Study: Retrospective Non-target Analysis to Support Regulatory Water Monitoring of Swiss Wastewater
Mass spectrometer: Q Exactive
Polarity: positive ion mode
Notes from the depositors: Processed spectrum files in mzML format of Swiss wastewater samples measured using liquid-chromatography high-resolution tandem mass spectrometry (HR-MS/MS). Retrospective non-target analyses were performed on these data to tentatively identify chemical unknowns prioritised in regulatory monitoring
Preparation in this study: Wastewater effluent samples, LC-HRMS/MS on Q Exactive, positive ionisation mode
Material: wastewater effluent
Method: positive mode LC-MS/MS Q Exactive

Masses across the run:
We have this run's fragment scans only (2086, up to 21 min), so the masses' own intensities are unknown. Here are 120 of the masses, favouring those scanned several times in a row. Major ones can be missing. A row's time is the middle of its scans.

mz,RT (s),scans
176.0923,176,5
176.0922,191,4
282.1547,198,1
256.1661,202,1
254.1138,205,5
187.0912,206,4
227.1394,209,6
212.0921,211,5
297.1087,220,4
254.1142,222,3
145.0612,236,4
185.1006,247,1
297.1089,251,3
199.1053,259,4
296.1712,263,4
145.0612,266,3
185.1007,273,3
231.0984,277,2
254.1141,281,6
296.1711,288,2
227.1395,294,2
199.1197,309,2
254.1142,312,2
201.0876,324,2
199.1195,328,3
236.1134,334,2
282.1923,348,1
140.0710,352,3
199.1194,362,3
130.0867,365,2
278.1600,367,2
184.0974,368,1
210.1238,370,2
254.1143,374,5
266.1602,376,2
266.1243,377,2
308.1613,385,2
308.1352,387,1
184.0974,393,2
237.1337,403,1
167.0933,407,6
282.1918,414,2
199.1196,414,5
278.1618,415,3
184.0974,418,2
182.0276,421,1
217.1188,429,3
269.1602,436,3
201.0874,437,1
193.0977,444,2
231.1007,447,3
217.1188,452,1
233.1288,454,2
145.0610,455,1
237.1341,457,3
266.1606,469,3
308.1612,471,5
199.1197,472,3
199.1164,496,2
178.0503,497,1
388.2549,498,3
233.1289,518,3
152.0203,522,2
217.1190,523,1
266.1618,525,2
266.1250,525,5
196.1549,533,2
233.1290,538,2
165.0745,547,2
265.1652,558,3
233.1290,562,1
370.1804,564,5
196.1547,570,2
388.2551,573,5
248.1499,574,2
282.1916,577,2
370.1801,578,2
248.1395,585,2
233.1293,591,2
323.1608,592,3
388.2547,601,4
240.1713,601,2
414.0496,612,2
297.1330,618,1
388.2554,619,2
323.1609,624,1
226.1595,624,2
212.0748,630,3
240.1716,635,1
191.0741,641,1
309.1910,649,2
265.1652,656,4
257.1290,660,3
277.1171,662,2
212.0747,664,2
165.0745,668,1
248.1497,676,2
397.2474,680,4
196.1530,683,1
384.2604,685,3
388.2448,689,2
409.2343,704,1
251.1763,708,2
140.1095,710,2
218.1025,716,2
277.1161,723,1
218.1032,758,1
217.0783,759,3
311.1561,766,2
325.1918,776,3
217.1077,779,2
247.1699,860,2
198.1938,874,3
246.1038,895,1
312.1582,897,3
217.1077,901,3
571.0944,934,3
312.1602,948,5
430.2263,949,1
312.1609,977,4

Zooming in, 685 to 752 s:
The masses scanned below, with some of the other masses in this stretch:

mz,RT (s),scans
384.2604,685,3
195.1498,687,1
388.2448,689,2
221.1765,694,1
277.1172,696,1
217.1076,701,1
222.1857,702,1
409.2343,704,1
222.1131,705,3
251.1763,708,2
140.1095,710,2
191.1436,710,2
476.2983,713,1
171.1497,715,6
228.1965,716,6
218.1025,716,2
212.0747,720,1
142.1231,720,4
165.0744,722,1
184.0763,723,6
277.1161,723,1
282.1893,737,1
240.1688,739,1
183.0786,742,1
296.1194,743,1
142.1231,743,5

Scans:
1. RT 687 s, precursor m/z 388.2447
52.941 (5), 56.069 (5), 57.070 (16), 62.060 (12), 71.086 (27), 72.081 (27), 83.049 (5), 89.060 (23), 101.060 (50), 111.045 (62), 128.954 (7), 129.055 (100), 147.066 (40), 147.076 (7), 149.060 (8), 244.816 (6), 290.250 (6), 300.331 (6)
Formula candidates: C18H34N3O6+, score 0.10. Small ions: 147.066 C6H11O4+, 129.055 C6H9O3+, 111.045 C6H7O2+, 101.060 C5H9O2+, 89.060 C4H9O2+, 83.049 C5H7O+, 72.081 C4H10N+, 71.086 C5H11+, 62.060 C2H8NO+, 57.070 C4H9+. Often a marker: 89.060 (polyethylene glycol unit); isomers are possible.

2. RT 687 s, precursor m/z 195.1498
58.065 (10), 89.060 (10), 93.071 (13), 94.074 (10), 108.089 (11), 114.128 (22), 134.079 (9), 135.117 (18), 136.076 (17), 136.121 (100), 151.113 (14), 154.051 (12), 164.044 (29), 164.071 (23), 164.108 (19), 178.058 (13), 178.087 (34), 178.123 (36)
Precursor loses NH3 to 178.123, CH5N to 164.108, C3H9N to 136.076. Small ions: 164.108 C10H14NO+, 136.076 C8H10NO+, 135.117 C10H15+, 114.128 C7H16N+, 93.071 C7H9+, 58.065 C3H8N+. Often a marker: 136.076 (tyrosine immonium); isomers are possible.

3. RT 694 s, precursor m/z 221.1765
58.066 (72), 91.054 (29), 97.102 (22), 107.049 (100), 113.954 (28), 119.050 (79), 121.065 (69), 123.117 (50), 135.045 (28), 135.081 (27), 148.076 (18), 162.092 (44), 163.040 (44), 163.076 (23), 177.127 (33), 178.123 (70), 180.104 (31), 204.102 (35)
Small ions: 58.066 C3H8N+.

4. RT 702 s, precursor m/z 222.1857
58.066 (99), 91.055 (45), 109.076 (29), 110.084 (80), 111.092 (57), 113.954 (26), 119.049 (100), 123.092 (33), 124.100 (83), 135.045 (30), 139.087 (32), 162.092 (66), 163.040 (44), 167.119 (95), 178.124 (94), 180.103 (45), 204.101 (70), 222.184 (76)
Likely formula C14H23NO ([M+H]+, ion C14H24NO+).

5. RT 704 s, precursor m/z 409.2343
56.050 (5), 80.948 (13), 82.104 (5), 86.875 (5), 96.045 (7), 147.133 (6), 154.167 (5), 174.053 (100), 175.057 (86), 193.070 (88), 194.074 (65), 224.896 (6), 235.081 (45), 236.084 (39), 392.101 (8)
Small ions: 96.045 C5H6NO+, 56.050 C3H6N+.

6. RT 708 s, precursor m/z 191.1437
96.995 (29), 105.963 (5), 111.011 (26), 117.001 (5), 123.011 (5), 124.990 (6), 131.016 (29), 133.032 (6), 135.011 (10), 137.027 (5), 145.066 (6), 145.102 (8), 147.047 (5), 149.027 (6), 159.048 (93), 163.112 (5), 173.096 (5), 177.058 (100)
Best ion formula, uncertain: C13H19O+. Much of the strong signal is not assigned to this ion.

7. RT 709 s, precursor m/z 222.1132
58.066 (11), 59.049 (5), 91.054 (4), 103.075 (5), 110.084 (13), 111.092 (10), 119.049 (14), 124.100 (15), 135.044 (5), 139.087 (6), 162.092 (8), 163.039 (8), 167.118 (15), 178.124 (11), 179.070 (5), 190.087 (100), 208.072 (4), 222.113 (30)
Likely formula C12H15NO3 ([M+H]+, ion C12H16NO3+).
Peak formulas, by exact mass: 222.113 = C12H16NO3+ precursor; 190.087 = C11H12NO2+ (CH4O lost); 179.070 = C10H11O3+ (C2H5N lost); 178.124 = C11H16NO+ (CO2 lost); 163.039 = C9H7O3+ (C3H9N lost); 162.092 = C10H12NO+ (C2H4O2 lost); 135.044 = C8H7O2+ (C4H9NO lost); 119.049 = C8H7O+; 103.075 = C5H11O2+; 91.054 = C7H7+; 59.049 = C3H7O+; 58.066 = C3H8N+

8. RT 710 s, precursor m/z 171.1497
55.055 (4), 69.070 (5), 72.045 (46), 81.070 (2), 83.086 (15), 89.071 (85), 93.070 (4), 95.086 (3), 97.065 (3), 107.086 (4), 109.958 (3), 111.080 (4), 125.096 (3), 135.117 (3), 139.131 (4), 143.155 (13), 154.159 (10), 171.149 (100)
Tentatively 3-Cyclohexyl-1,1-dimethylurea, CN(C)C(=O)NC1CCCCC1 (C9H18N2O, [M+H]+).
Peak formulas, by exact mass: 171.149 = C9H19N2O+ precursor; 143.155 = C8H19N2+ (CO lost); 111.080 = C7H11O+ (C2H8N2 lost); 107.086 = C8H11+; 93.070 = C7H9+; 89.071 = C3H9N2O+ (C6H10 lost); 83.086 = C6H11+ (C3H8N2O lost); 72.045 = C3H6NO+ (C6H13N lost); 69.070 = C5H9+; 55.055 = C4H7+
Chance of each structure for C9H18N2O [M+H]+: 3-Cyclohexyl-1,1-dimethylurea, CN(C)C(=O)NC1CCCCC1, p=0.63; something else, p=0.37

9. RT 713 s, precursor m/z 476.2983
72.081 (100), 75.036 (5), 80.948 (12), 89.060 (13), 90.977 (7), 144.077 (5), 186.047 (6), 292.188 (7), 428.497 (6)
Formula candidates: C22H42N3O8+, score 0.12. Small ions: 144.077 C5H10N3O2+, 89.060 C4H9O2+, 72.081 C4H10N+.

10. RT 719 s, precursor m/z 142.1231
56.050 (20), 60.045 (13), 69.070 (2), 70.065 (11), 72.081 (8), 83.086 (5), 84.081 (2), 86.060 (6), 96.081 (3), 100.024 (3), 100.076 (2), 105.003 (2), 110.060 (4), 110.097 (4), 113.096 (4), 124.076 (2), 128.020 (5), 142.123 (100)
Composition C8H16NO+; not identified further.
Peak formulas, by exact mass: 142.123 = C8H16NO+ precursor; 113.096 = C7H13O+ (CH3N lost); 110.097 = C7H12N+ (CH4O lost); 100.076 = C5H10NO+ (C3H6 lost); 96.081 = C6H10N+ (C2H6O lost); 86.060 = C4H8NO+ (C4H8 lost); 84.081 = C5H10N+ (C3H6O lost); 83.086 = C6H11+ (C2H5NO lost); 72.081 = C4H10N+ (C4H6O lost); 70.065 = C4H8N+ (C4H8O lost); 69.070 = C5H9+ (C3H7NO lost); 60.045 = C2H6NO+ (C6H10 lost); 56.050 = C3H6N+ (C5H10O lost)

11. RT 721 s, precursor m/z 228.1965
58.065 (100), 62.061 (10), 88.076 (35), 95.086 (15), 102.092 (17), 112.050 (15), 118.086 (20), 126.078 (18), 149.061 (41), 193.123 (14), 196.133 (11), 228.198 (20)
Composition C13H26NO2+; not identified further.
Peak formulas, by exact mass: 228.198 = C13H26NO2+ precursor; 118.086 = C5H12NO2+; 102.092 = C5H12NO+; 95.086 = C7H11+; 88.076 = C4H10NO+; 62.061 = C2H8NO+; 58.065 = C3H8N+

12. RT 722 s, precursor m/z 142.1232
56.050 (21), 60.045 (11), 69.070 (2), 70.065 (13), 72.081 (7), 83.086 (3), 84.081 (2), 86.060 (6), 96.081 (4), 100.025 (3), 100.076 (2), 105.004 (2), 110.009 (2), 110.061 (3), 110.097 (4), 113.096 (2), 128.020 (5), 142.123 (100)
Composition C8H16NO+; not identified further.
Peak formulas, by exact mass: 142.123 = C8H16NO+ precursor; 113.096 = C7H13O+ (CH3N lost); 110.097 = C7H12N+ (CH4O lost); 100.076 = C5H10NO+ (C3H6 lost); 96.081 = C6H10N+ (C2H6O lost); 86.060 = C4H8NO+ (C4H8 lost); 84.081 = C5H10N+ (C3H6O lost); 83.086 = C6H11+ (C2H5NO lost); 72.081 = C4H10N+ (C4H6O lost); 70.065 = C4H8N+ (C4H8O lost); 69.070 = C5H9+ (C3H7NO lost); 60.045 = C2H6NO+ (C6H10 lost); 56.050 = C3H6N+ (C5H10O lost)

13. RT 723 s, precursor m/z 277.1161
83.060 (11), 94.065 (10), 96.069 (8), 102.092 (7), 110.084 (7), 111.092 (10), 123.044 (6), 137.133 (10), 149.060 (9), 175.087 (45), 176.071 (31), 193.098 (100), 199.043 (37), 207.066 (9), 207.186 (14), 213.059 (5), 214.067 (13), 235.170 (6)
Small ions: 123.044 C7H7O2+, 111.092 C6H11N2+, 102.092 C5H12NO+, 94.065 C6H8N+, 83.060 C4H7N2+.

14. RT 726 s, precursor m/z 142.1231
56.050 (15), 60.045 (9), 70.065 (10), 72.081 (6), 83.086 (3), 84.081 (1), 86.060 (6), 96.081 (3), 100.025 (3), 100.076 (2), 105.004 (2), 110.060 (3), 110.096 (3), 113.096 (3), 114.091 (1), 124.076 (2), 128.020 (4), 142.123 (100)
Composition C8H16NO+; not identified further.
Peak formulas, by exact mass: 142.123 = C8H16NO+ precursor; 114.091 = C6H12NO+ (C2H4 lost); 113.096 = C7H13O+ (CH3N lost); 110.096 = C7H12N+ (CH4O lost); 100.076 = C5H10NO+ (C3H6 lost); 96.081 = C6H10N+ (C2H6O lost); 86.060 = C4H8NO+ (C4H8 lost); 84.081 = C5H10N+ (C3H6O lost); 83.086 = C6H11+ (C2H5NO lost); 72.081 = C4H10N+ (C4H6O lost); 70.065 = C4H8N+ (C4H8O lost); 60.045 = C2H6NO+ (C6H10 lost); 56.050 = C3H6N+ (C5H10O lost)

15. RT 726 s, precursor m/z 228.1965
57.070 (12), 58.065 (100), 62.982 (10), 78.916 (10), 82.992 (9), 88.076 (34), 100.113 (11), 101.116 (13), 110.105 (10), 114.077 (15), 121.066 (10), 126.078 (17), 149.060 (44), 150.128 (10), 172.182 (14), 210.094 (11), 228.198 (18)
Composition C13H26NO2+; not identified further.
Peak formulas, by exact mass: 228.198 = C13H26NO2+ precursor; 150.128 = C10H16N+; 121.066 = C8H9O+; 100.113 = C6H14N+; 88.076 = C4H10NO+; 58.065 = C3H8N+; 57.070 = C4H9+

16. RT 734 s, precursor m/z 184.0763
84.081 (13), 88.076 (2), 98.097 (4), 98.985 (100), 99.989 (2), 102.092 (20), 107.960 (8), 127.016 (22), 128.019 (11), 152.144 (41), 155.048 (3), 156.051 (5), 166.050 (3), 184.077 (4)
Not annotated.

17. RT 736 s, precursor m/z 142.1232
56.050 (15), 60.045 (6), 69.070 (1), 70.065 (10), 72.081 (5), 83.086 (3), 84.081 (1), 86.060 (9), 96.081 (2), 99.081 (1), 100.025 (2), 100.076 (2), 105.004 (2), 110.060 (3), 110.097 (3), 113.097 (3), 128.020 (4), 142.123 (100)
Composition C8H16NO+; not identified further.
Peak formulas, by exact mass: 142.123 = C8H16NO+ precursor; 113.097 = C7H13O+ (CH3N lost); 110.097 = C7H12N+ (CH4O lost); 100.076 = C5H10NO+ (C3H6 lost); 99.081 = C6H11O+ (C2H5N lost); 96.081 = C6H10N+ (C2H6O lost); 86.060 = C4H8NO+ (C4H8 lost); 84.081 = C5H10N+ (C3H6O lost); 83.086 = C6H11+ (C2H5NO lost); 72.081 = C4H10N+ (C4H6O lost); 70.065 = C4H8N+ (C4H8O lost); 69.070 = C5H9+ (C3H7NO lost); 60.045 = C2H6NO+ (C6H10 lost); 56.050 = C3H6N+ (C5H10O lost)

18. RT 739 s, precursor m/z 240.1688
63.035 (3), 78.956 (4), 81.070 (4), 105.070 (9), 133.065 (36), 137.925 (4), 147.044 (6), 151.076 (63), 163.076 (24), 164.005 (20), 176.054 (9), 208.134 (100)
No confident match or formula.

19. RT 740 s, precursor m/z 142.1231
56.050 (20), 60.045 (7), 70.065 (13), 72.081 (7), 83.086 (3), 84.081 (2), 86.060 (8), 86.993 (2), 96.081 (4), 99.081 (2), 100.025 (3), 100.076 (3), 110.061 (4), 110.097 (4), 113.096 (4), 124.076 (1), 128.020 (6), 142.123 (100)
Composition C8H16NO+; not identified further.
Peak formulas, by exact mass: 142.123 = C8H16NO+ precursor; 113.096 = C7H13O+ (CH3N lost); 110.097 = C7H12N+ (CH4O lost); 100.076 = C5H10NO+ (C3H6 lost); 99.081 = C6H11O+ (C2H5N lost); 96.081 = C6H10N+ (C2H6O lost); 86.060 = C4H8NO+ (C4H8 lost); 84.081 = C5H10N+ (C3H6O lost); 83.086 = C6H11+ (C2H5NO lost); 72.081 = C4H10N+ (C4H6O lost); 70.065 = C4H8N+ (C4H8O lost); 60.045 = C2H6NO+ (C6H10 lost); 56.050 = C3H6N+ (C5H10O lost)

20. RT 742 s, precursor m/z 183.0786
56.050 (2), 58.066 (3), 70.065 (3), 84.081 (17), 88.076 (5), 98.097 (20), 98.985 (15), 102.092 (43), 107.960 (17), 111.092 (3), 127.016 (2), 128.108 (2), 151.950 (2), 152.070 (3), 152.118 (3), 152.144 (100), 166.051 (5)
Small ions: 102.092 C5H12NO+, 88.076 C4H10NO+, 84.081 C5H10N+. Often a marker: 84.081 (lysine or pipecolate immonium); isomers are possible.

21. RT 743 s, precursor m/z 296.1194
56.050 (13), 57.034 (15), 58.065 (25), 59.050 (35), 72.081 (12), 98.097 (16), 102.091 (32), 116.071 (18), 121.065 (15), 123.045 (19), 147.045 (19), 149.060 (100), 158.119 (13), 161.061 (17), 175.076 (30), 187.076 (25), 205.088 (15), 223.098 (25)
Small ions: 72.081 C4H10N+, 59.050 C3H7O+, 58.065 C3H8N+, 57.034 C3H5O+, 56.050 C3H6N+.

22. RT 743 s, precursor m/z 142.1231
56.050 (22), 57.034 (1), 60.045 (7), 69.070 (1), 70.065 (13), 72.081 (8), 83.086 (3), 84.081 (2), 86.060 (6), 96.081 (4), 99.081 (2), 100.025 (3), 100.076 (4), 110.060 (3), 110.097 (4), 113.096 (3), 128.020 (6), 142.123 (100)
Composition C8H16NO+; not identified further.
Peak formulas, by exact mass: 142.123 = C8H16NO+ precursor; 113.096 = C7H13O+ (CH3N lost); 110.097 = C7H12N+ (CH4O lost); 100.076 = C5H10NO+ (C3H6 lost); 99.081 = C6H11O+ (C2H5N lost); 96.081 = C6H10N+ (C2H6O lost); 86.060 = C4H8NO+ (C4H8 lost); 84.081 = C5H10N+ (C3H6O lost); 83.086 = C6H11+ (C2H5NO lost); 72.081 = C4H10N+ (C4H6O lost); 70.065 = C4H8N+ (C4H8O lost); 69.070 = C5H9+ (C3H7NO lost); 60.045 = C2H6NO+ (C6H10 lost); 57.034 = C3H5O+ (C5H11N lost); 56.050 = C3H6N+ (C5H10O lost)

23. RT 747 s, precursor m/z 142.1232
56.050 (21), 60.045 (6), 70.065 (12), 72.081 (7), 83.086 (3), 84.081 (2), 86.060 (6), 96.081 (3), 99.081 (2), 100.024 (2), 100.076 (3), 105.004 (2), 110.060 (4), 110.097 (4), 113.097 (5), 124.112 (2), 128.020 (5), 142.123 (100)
Composition C8H16NO+; not identified further.
Peak formulas, by exact mass: 142.123 = C8H16NO+ precursor; 124.112 = C8H14N+ (H2O lost); 113.097 = C7H13O+ (CH3N lost); 110.097 = C7H12N+ (CH4O lost); 100.076 = C5H10NO+ (C3H6 lost); 99.081 = C6H11O+ (C2H5N lost); 96.081 = C6H10N+ (C2H6O lost); 86.060 = C4H8NO+ (C4H8 lost); 84.081 = C5H10N+ (C3H6O lost); 83.086 = C6H11+ (C2H5NO lost); 72.081 = C4H10N+ (C4H6O lost); 70.065 = C4H8N+ (C4H8O lost); 60.045 = C2H6NO+ (C6H10 lost); 56.050 = C3H6N+ (C5H10O lost)

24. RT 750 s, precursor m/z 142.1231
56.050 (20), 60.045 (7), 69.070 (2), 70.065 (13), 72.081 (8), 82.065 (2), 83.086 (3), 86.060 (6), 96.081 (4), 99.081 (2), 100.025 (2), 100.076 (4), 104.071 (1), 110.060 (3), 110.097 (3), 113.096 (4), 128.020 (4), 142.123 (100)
Composition C8H16NO+; not identified further.
Peak formulas, by exact mass: 142.123 = C8H16NO+ precursor; 113.096 = C7H13O+ (CH3N lost); 110.097 = C7H12N+ (CH4O lost); 100.076 = C5H10NO+ (C3H6 lost); 99.081 = C6H11O+ (C2H5N lost); 96.081 = C6H10N+ (C2H6O lost); 86.060 = C4H8NO+ (C4H8 lost); 83.086 = C6H11+ (C2H5NO lost); 82.065 = C5H8N+ (C3H8O lost); 72.081 = C4H10N+ (C4H6O lost); 70.065 = C4H8N+ (C4H8O lost); 69.070 = C5H9+ (C3H7NO lost); 60.045 = C2H6NO+ (C6H10 lost); 56.050 = C3H6N+ (C5H10O lost)

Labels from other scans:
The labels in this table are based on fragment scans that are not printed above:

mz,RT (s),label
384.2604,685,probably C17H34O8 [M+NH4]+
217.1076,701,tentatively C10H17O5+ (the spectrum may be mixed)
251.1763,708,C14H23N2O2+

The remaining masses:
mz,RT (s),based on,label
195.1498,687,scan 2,unknown
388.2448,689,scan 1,unknown
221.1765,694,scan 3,unknown
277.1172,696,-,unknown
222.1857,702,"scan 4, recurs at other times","probably C14H23NO [M+H]+ (perhaps background, or a peak's tail)"
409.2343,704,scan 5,unknown
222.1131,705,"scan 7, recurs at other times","probably C12H15NO3 [M+H]+ (perhaps background, or a peak's tail)"
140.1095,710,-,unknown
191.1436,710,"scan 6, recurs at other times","tentatively C13H19O+ (the spectrum may be mixed) (perhaps background, or a peak's tail)"
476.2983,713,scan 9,unknown
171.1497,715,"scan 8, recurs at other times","tentatively 3-Cyclohexyl-1,1-dimethylurea, C9H18N2O [M+H]+ (perhaps background, or a peak's tail)"
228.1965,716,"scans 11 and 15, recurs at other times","C13H26NO2+ (perhaps background, or a peak's tail)"
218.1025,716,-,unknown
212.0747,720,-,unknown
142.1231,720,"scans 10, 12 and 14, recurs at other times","C8H16NO+ (perhaps background, or a peak's tail)"
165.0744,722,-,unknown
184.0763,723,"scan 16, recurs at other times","unknown (perhaps background, or a peak's tail)"
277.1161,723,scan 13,unknown
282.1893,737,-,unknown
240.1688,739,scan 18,unknown
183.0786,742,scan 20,unknown
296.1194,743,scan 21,unknown
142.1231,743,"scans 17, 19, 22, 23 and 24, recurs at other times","C8H16NO+ (perhaps background, or a peak's tail)"